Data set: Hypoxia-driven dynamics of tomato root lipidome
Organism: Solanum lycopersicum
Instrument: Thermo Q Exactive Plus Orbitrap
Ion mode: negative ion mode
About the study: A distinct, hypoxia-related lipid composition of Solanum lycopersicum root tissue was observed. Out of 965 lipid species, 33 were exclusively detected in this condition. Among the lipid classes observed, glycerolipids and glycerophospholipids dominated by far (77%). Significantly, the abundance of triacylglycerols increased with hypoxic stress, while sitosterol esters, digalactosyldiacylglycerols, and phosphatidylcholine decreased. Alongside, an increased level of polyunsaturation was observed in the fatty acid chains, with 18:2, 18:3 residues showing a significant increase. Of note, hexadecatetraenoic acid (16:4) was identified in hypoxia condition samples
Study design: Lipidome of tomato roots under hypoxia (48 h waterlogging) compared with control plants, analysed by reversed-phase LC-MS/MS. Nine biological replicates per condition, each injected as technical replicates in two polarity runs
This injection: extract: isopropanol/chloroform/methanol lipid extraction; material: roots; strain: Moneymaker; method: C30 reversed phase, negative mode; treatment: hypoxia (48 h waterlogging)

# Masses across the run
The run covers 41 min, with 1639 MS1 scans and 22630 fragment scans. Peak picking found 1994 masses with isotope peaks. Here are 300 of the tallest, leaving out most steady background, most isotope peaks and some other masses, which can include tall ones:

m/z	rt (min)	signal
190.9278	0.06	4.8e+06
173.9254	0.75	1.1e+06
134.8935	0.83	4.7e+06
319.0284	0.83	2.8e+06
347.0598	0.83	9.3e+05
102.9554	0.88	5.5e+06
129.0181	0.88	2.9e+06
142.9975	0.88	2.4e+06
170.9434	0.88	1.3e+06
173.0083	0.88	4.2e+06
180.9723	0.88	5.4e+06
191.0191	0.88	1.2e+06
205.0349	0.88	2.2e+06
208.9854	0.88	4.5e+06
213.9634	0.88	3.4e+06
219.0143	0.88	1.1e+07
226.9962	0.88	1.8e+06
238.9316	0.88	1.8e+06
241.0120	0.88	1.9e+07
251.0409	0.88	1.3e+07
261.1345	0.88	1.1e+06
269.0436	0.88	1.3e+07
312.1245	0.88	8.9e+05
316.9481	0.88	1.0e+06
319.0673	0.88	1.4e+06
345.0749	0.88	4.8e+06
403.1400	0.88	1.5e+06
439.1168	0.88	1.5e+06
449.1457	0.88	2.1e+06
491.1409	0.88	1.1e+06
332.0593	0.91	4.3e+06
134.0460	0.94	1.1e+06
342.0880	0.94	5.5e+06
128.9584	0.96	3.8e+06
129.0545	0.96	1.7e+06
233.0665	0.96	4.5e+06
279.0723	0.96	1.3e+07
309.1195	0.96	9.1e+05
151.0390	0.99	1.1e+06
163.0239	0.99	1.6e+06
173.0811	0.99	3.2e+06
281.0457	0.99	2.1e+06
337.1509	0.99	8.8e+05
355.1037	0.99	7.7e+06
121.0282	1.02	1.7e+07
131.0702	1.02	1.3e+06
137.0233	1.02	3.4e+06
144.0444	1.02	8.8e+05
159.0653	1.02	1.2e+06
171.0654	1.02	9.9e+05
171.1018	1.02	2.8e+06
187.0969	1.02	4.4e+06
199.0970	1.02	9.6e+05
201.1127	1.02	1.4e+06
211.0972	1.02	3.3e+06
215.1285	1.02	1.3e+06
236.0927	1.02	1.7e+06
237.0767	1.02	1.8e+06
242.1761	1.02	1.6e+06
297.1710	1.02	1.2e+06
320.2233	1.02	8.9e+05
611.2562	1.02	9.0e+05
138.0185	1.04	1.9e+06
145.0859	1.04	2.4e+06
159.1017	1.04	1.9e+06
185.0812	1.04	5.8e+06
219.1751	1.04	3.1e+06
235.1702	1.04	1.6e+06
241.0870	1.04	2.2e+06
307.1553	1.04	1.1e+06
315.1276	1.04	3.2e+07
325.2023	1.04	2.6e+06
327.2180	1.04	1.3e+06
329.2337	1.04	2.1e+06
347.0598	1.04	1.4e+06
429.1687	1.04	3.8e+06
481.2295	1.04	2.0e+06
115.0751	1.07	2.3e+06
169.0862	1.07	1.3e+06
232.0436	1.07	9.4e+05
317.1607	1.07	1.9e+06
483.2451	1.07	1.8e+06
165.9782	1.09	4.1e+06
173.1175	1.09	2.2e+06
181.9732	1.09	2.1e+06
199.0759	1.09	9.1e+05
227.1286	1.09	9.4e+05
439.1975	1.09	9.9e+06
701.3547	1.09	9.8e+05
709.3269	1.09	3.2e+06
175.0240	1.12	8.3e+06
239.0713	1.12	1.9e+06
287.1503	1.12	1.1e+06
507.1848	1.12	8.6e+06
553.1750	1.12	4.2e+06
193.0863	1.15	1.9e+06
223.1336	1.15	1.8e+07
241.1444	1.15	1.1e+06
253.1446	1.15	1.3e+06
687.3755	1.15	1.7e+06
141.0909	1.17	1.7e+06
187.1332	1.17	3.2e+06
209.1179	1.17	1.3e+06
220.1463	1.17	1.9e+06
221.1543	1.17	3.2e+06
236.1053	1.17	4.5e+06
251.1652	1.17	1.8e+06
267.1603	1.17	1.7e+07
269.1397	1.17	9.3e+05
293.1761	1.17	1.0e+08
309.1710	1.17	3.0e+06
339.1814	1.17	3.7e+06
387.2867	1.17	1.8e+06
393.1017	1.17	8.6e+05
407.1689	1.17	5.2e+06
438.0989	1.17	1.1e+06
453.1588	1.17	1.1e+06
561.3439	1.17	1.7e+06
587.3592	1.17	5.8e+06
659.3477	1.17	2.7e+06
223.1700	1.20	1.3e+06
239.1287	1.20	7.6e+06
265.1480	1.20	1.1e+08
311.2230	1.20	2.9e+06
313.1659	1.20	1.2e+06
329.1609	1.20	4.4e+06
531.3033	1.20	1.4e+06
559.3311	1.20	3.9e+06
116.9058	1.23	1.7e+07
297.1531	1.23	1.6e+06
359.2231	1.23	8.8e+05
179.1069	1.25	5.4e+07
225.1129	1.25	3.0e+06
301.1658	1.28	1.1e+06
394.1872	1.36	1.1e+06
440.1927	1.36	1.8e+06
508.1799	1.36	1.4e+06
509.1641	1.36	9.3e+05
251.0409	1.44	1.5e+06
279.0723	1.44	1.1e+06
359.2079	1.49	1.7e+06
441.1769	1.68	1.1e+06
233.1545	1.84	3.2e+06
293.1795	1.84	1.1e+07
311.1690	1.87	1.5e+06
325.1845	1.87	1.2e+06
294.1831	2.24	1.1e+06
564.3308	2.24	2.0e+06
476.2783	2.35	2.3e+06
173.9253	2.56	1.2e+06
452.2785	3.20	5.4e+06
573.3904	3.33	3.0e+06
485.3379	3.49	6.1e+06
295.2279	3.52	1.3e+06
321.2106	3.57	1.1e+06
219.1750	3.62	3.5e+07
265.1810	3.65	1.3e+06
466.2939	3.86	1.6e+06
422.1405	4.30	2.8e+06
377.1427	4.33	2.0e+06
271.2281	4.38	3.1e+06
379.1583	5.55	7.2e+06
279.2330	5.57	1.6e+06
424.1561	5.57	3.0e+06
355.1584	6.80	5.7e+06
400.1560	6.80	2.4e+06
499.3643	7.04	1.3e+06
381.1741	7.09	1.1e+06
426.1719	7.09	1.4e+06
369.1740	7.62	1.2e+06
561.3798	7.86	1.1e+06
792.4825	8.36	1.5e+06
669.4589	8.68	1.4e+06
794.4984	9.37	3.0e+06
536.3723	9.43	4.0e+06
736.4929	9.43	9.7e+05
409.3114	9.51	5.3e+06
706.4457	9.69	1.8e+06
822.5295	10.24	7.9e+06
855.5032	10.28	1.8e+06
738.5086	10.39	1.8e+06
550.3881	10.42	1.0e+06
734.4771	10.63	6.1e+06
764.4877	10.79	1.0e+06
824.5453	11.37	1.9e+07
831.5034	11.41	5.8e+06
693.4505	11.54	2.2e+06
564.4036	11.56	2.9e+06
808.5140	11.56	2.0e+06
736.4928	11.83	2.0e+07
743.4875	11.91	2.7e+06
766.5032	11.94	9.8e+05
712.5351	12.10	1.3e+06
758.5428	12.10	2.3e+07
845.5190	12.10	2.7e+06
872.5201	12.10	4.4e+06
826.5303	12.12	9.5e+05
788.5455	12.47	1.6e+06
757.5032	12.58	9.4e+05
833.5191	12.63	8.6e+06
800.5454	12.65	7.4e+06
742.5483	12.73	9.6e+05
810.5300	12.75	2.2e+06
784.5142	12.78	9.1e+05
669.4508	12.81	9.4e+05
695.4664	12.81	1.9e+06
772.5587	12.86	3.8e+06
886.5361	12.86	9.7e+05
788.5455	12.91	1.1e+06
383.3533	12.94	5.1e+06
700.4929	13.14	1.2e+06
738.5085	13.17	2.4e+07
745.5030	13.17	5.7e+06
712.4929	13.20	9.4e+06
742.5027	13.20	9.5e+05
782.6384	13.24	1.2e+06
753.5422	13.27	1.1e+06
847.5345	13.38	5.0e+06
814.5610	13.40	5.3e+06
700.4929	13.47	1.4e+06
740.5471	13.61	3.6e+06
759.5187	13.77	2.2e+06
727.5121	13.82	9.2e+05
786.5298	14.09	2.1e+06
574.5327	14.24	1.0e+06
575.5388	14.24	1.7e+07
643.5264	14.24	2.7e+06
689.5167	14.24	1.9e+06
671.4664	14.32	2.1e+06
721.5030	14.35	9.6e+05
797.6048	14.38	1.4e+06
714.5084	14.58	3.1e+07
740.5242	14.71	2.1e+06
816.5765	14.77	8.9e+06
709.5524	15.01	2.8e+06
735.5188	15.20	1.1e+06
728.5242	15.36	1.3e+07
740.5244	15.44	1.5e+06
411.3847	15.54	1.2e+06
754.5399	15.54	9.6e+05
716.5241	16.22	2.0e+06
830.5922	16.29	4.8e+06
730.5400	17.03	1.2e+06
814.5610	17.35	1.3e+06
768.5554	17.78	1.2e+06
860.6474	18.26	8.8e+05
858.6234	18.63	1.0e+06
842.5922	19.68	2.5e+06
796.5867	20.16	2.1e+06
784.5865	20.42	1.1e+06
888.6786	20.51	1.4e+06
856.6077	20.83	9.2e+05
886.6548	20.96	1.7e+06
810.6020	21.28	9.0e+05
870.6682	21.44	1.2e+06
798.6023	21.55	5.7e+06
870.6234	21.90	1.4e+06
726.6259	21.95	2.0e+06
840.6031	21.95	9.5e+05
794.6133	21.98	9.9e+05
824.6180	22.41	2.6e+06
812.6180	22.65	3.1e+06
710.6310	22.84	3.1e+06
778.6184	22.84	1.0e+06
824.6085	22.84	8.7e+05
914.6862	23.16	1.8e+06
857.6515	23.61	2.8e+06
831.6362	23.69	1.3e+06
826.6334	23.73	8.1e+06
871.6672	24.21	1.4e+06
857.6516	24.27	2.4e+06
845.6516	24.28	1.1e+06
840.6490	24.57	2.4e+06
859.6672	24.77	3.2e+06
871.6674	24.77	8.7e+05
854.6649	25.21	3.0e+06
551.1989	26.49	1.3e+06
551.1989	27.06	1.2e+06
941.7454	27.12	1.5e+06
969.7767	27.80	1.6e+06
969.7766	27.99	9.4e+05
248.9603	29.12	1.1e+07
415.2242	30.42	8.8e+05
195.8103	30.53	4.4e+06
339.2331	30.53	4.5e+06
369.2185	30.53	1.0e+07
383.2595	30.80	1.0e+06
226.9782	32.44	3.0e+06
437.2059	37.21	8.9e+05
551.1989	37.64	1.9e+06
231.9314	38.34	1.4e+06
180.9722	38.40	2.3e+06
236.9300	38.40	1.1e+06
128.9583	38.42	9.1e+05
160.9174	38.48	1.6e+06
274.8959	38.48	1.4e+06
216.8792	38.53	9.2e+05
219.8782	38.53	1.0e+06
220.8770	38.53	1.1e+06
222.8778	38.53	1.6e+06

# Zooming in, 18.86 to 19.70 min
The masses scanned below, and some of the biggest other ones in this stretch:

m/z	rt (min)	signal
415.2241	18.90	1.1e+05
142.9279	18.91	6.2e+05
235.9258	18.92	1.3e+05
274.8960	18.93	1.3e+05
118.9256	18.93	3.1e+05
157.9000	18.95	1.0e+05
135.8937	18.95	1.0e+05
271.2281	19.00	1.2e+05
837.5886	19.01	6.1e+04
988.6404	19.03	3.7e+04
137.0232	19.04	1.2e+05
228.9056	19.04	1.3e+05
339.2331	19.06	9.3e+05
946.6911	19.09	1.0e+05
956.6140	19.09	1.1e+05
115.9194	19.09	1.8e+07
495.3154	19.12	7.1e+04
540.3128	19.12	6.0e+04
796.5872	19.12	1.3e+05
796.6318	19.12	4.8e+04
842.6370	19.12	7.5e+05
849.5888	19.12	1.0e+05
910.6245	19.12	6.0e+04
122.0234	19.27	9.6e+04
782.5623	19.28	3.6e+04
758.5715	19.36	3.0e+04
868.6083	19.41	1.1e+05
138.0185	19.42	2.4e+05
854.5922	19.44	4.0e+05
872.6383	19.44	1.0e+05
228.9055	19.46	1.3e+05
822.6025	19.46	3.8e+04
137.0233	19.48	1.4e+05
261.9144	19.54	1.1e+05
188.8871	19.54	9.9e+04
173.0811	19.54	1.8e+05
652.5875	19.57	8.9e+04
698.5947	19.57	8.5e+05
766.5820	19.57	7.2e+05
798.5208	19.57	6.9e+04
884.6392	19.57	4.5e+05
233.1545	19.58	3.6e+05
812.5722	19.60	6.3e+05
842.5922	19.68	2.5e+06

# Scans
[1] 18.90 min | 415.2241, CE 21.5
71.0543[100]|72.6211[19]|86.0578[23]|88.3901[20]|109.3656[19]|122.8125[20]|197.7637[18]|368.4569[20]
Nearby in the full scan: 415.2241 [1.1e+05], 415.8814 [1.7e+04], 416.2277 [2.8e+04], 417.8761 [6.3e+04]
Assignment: Ion formula probably C23H31N2O5-. Much of the strong signal is not assigned to this ion.

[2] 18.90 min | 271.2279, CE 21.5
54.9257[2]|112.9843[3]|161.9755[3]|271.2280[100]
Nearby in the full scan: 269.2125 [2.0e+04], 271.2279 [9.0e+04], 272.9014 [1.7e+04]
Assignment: Ion formula probably C16H31O3-.

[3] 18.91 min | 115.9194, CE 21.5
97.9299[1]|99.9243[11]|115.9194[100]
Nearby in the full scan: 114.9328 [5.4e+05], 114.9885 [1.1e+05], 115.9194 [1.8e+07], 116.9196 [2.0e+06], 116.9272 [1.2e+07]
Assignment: Likely inorganic or metal-containing ion. This scan alone may not settle the call.

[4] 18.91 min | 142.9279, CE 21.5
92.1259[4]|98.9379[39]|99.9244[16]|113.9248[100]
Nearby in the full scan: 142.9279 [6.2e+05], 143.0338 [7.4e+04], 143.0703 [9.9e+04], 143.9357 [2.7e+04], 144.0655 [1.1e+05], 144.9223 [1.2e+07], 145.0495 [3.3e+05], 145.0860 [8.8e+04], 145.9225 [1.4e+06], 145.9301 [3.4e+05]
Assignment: Likely inorganic or metal-containing ion.

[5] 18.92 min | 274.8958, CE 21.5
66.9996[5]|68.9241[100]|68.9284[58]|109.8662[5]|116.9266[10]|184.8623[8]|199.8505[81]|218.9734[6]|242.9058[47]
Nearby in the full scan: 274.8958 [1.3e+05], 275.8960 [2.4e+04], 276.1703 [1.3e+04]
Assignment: Likely inorganic or metal-containing ion.

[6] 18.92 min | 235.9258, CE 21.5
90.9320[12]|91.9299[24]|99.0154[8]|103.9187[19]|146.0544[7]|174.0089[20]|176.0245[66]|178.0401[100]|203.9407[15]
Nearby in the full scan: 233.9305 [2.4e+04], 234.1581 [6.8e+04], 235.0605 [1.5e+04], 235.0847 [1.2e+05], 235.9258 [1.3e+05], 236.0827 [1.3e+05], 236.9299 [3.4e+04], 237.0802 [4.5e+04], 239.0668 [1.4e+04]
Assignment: Likely inorganic or metal-containing ion. This scan alone may not settle the call. The spectrum may be mixed.

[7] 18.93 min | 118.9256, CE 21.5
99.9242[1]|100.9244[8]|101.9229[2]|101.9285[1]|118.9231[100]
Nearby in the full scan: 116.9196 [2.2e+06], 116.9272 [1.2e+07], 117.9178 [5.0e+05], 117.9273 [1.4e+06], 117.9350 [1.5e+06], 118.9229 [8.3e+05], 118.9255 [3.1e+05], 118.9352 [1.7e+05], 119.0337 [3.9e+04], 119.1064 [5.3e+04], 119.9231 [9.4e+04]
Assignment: Likely inorganic or metal-containing ion.

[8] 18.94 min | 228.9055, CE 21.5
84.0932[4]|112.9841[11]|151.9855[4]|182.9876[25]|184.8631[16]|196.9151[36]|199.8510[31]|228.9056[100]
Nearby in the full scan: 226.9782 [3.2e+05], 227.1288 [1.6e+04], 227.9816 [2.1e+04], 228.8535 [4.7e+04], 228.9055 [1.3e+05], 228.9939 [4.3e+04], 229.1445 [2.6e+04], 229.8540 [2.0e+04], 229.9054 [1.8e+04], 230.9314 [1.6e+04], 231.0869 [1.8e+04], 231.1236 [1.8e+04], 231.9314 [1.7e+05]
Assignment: Likely inorganic or metal-containing ion.

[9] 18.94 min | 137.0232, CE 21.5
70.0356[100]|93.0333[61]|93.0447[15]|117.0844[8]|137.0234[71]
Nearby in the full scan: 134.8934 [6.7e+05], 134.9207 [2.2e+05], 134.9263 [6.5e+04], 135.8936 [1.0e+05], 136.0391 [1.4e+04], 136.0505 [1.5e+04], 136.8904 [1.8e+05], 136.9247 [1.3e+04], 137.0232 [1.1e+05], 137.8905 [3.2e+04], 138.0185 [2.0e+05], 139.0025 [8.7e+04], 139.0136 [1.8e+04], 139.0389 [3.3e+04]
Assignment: Likely inorganic or metal-containing ion. This scan alone may not settle the call. The spectrum may be mixed.

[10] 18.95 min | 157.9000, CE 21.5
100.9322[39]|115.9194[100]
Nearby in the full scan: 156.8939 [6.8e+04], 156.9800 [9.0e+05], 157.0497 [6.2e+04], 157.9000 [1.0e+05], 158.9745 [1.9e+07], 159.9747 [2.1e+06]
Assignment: Likely inorganic or metal-containing ion.

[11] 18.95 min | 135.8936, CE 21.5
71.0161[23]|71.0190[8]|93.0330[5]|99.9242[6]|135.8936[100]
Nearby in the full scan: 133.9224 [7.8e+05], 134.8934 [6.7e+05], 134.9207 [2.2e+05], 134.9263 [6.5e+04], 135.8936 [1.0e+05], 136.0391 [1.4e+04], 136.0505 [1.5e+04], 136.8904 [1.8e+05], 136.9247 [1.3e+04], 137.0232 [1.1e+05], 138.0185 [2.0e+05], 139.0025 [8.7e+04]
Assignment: Likely inorganic or metal-containing ion. This scan alone may not settle the call.

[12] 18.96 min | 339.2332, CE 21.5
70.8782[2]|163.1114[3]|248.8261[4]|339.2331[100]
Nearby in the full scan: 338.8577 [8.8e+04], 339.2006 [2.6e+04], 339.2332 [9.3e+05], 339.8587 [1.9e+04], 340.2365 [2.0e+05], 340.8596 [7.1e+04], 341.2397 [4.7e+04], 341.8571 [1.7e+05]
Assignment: Ion formula probably C23H31O2-.

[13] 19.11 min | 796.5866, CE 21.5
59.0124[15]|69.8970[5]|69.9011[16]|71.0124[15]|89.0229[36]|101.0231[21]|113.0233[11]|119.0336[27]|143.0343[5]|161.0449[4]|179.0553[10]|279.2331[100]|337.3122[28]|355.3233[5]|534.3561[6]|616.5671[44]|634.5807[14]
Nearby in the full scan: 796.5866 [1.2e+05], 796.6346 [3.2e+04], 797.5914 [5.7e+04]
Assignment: Lipid: PE 18:2_22:1 (C45H84NO8P, [M-H]-).
Annotated peaks:
- 143.0343: C6H7O4-
- 161.0449: C6H9O5-
- 279.2331: C18H31O2-
- 337.3122: C22H41O2-
- 534.3561: C27H53NO7P-
- 616.5671: C40H74NO3- (C5H9O5P lost)

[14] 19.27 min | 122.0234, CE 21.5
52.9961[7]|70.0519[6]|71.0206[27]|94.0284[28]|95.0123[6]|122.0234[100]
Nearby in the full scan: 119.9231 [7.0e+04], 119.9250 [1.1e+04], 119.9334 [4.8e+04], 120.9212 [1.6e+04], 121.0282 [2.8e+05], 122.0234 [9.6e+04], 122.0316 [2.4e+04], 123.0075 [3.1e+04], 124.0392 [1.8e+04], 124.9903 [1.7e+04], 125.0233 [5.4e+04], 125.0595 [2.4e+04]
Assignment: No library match. No formula scored well. Neutral losses: HCN to 95.0123, CO to 94.0284.

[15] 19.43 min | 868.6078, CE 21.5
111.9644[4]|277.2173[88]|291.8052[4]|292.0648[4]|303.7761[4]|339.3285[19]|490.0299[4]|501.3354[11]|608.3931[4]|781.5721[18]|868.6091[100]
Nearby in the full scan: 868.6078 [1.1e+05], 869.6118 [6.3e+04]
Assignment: Composition C48H87NO10P-; not identified further. Likely class: Glycerophospholipids.
Annotated peaks:
- 277.2173: C18H29O2-
- 501.3354: C27H50O6P-
- 608.3931: C30H59NO9P-
- 868.6091: C48H87NO10P- precursor

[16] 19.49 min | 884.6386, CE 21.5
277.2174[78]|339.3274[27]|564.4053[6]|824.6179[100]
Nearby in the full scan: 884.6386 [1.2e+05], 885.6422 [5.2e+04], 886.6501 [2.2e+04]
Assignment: [M+HCOO]- of PC 18:3_22:0, C48H90NO8P (rule-based lipid annotation).
Annotated peaks:
- 277.2174: C18H29O2-
- 339.3274: C22H43O2-
- 824.6179: C47H87NO8P- (C2H4O2 lost)

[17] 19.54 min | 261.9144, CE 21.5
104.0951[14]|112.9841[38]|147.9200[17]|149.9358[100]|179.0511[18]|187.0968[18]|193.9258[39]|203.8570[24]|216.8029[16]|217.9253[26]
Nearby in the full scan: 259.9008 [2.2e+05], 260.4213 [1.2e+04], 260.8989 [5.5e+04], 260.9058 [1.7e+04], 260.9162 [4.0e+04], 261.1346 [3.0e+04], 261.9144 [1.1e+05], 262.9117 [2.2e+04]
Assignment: Likely inorganic or metal-containing ion.

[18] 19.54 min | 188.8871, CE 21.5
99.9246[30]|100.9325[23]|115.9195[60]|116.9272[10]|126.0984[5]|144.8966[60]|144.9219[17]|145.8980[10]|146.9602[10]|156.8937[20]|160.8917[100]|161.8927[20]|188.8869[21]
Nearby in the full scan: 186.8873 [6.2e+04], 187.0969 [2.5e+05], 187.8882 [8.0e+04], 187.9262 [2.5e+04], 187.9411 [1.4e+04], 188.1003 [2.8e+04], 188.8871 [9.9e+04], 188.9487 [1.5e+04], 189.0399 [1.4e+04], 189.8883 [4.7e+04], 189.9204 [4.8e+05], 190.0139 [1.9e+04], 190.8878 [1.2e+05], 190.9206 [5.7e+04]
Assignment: Likely inorganic or metal-containing ion.

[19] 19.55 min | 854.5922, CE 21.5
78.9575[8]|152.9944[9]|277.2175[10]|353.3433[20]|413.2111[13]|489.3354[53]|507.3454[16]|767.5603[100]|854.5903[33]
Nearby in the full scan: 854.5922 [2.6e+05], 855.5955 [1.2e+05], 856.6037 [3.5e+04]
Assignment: [M-H]- of PS 18:3_23:0, C47H86NO10P (rule-based lipid annotation). Chain lengths come from the fragments; sn-positions and double-bond positions are open.
Annotated peaks:
- 277.2175: C18H29O2-
- 353.3433: C23H45O2-
- 413.2111: C28H29O3-
- 489.3354: C26H50O6P-
- 507.3454: C26H52O7P-
- 767.5603: C44H80O8P- (C3H5NO2 lost)
- 854.5903: C47H85NO10P- precursor

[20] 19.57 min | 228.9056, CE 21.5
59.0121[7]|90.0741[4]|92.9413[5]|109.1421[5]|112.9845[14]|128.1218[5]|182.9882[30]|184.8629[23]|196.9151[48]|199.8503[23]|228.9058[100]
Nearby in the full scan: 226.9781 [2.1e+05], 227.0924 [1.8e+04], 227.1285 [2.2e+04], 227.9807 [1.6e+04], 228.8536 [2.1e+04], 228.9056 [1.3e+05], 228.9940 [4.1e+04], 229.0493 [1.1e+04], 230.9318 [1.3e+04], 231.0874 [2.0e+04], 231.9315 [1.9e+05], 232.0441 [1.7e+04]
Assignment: Likely inorganic or metal-containing ion.

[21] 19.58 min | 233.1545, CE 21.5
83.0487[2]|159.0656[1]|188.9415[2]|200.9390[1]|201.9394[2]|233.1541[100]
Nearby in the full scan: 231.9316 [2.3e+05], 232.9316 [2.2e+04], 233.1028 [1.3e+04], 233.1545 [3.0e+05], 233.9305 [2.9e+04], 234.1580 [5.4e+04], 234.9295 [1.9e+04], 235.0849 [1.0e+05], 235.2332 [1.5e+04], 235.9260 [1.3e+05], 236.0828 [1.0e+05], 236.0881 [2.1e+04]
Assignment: Likely inorganic or metal-containing ion. This scan alone may not settle the call.

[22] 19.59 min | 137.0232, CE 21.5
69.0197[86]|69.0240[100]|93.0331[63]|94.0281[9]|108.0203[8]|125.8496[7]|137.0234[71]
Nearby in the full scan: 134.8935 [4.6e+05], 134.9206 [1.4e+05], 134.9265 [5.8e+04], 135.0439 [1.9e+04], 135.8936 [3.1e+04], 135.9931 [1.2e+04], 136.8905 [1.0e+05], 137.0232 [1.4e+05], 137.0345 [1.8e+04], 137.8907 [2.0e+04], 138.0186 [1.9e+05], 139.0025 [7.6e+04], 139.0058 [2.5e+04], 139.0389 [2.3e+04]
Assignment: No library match. No formula scored well. Neutral losses: CO2 to 93.0331.

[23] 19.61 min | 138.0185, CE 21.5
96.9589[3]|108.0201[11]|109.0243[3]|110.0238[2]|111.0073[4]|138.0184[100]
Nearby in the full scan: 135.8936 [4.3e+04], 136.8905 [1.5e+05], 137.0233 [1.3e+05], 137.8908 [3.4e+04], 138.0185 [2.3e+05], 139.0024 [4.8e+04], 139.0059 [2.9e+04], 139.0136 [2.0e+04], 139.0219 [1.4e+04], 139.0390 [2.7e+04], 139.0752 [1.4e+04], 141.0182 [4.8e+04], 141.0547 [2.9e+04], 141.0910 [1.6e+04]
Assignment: Likely inorganic or metal-containing ion. This scan alone may not settle the call.

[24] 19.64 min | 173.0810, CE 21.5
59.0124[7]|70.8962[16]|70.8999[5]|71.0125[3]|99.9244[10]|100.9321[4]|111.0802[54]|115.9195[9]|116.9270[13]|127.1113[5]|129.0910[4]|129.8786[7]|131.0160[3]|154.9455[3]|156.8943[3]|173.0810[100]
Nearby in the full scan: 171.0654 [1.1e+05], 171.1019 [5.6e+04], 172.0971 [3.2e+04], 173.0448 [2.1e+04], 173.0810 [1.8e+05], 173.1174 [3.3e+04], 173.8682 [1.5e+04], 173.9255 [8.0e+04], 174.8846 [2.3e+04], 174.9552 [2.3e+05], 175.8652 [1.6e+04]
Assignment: Likely inorganic or metal-containing ion. This scan alone may not settle the call.

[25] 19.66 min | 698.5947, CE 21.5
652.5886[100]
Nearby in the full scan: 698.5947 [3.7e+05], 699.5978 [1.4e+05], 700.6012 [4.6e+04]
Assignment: Composition C41H80NO7-; not identified further.
Annotated peaks:
- 652.5886: C40H78NO5- (CH2O2 lost)

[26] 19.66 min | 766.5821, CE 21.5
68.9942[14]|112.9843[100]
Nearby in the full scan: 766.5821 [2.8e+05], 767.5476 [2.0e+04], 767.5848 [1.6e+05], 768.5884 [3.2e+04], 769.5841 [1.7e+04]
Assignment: Elutes with scan 25, and together they fit one molecule, C40H79NO5, as [M+HCOO]- there and [M+HCOO+HCOONa]- here. So this ion is probably C42H81NNaO9-.

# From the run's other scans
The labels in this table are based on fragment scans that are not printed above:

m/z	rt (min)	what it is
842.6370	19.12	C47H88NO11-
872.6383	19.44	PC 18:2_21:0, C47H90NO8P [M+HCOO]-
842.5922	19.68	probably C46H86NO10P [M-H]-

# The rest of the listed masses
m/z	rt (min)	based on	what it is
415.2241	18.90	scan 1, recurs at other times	tentatively C23H31N2O5- (the spectrum may be mixed) (perhaps background, or a peak's tail)
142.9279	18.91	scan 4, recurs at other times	probably an inorganic or metal-containing ion (perhaps background, or a peak's tail)
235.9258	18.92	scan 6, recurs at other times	probably an inorganic or metal-containing ion (perhaps background, or a peak's tail)
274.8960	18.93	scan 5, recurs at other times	probably an inorganic or metal-containing ion (perhaps background, or a peak's tail)
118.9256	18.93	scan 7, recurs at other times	probably an inorganic or metal-containing ion (perhaps background, or a peak's tail)
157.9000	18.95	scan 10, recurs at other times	probably an inorganic or metal-containing ion (perhaps background, or a peak's tail)
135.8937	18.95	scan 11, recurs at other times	probably an inorganic or metal-containing ion (perhaps background, or a peak's tail)
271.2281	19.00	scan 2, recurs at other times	tentatively C16H31O3- (perhaps background, or a peak's tail)
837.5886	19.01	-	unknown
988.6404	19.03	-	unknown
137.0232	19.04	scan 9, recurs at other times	probably an inorganic or metal-containing ion (perhaps background, or a peak's tail)
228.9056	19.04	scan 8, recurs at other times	probably an inorganic or metal-containing ion (perhaps background, or a peak's tail)
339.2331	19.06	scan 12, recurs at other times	tentatively C23H31O2- (perhaps background, or a peak's tail)
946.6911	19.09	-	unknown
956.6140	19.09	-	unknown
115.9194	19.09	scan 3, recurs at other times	probably an inorganic or metal-containing ion (perhaps background, or a peak's tail)
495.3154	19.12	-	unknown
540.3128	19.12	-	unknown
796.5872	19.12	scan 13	PE 18:2_22:1, C45H84NO8P [M-H]-
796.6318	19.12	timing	probably [M-H]- of the molecule that gives 842.6370 (C46H87NO9)
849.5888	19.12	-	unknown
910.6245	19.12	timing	probably [M+HCOO+HCOONa]- of the molecule that gives 842.6370 (C46H87NO9)
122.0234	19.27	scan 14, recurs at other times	unknown (perhaps background, or a peak's tail)
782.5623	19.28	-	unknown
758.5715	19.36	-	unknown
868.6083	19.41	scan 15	C48H87NO10P-
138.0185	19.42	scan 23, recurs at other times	probably an inorganic or metal-containing ion (perhaps background, or a peak's tail)
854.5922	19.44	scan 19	PS 18:3_23:0, C47H86NO10P [M-H]-
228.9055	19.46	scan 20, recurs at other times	probably an inorganic or metal-containing ion (perhaps background, or a peak's tail)
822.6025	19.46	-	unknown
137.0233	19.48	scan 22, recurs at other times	unknown (perhaps background, or a peak's tail)
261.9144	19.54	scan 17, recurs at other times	probably an inorganic or metal-containing ion (perhaps background, or a peak's tail)
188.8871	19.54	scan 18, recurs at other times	probably an inorganic or metal-containing ion (perhaps background, or a peak's tail)
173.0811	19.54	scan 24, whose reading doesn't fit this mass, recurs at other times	unknown (perhaps background, or a peak's tail)
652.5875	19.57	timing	probably [M-H]- of the molecule that gives 698.5947 (C40H79NO5)
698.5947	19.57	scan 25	C41H80NO7-, which with 652.5875 and 766.5820 fits [M+HCOO]- of C40H79NO5
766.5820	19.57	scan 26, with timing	probably [M+HCOO+HCOONa]- of the molecule that gives 698.5947 (C40H79NO5)
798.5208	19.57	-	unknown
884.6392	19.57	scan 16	PC 18:3_22:0, C48H90NO8P [M+HCOO]-
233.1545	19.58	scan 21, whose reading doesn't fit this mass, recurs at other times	unknown (perhaps background, or a peak's tail)
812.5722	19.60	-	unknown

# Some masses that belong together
- At 19.12 min, 3 masses probably come from one molecule, C46H87NO9: 842.6370 [M+HCOO]-, 796.6318 [M-H]- and 910.6245 [M+HCOO+HCOONa]-.
- At 19.57 min, 3 masses probably come from one molecule, C40H79NO5: 698.5947 [M+HCOO]-, 652.5875 [M-H]- and 766.5820 [M+HCOO+HCOONa]-.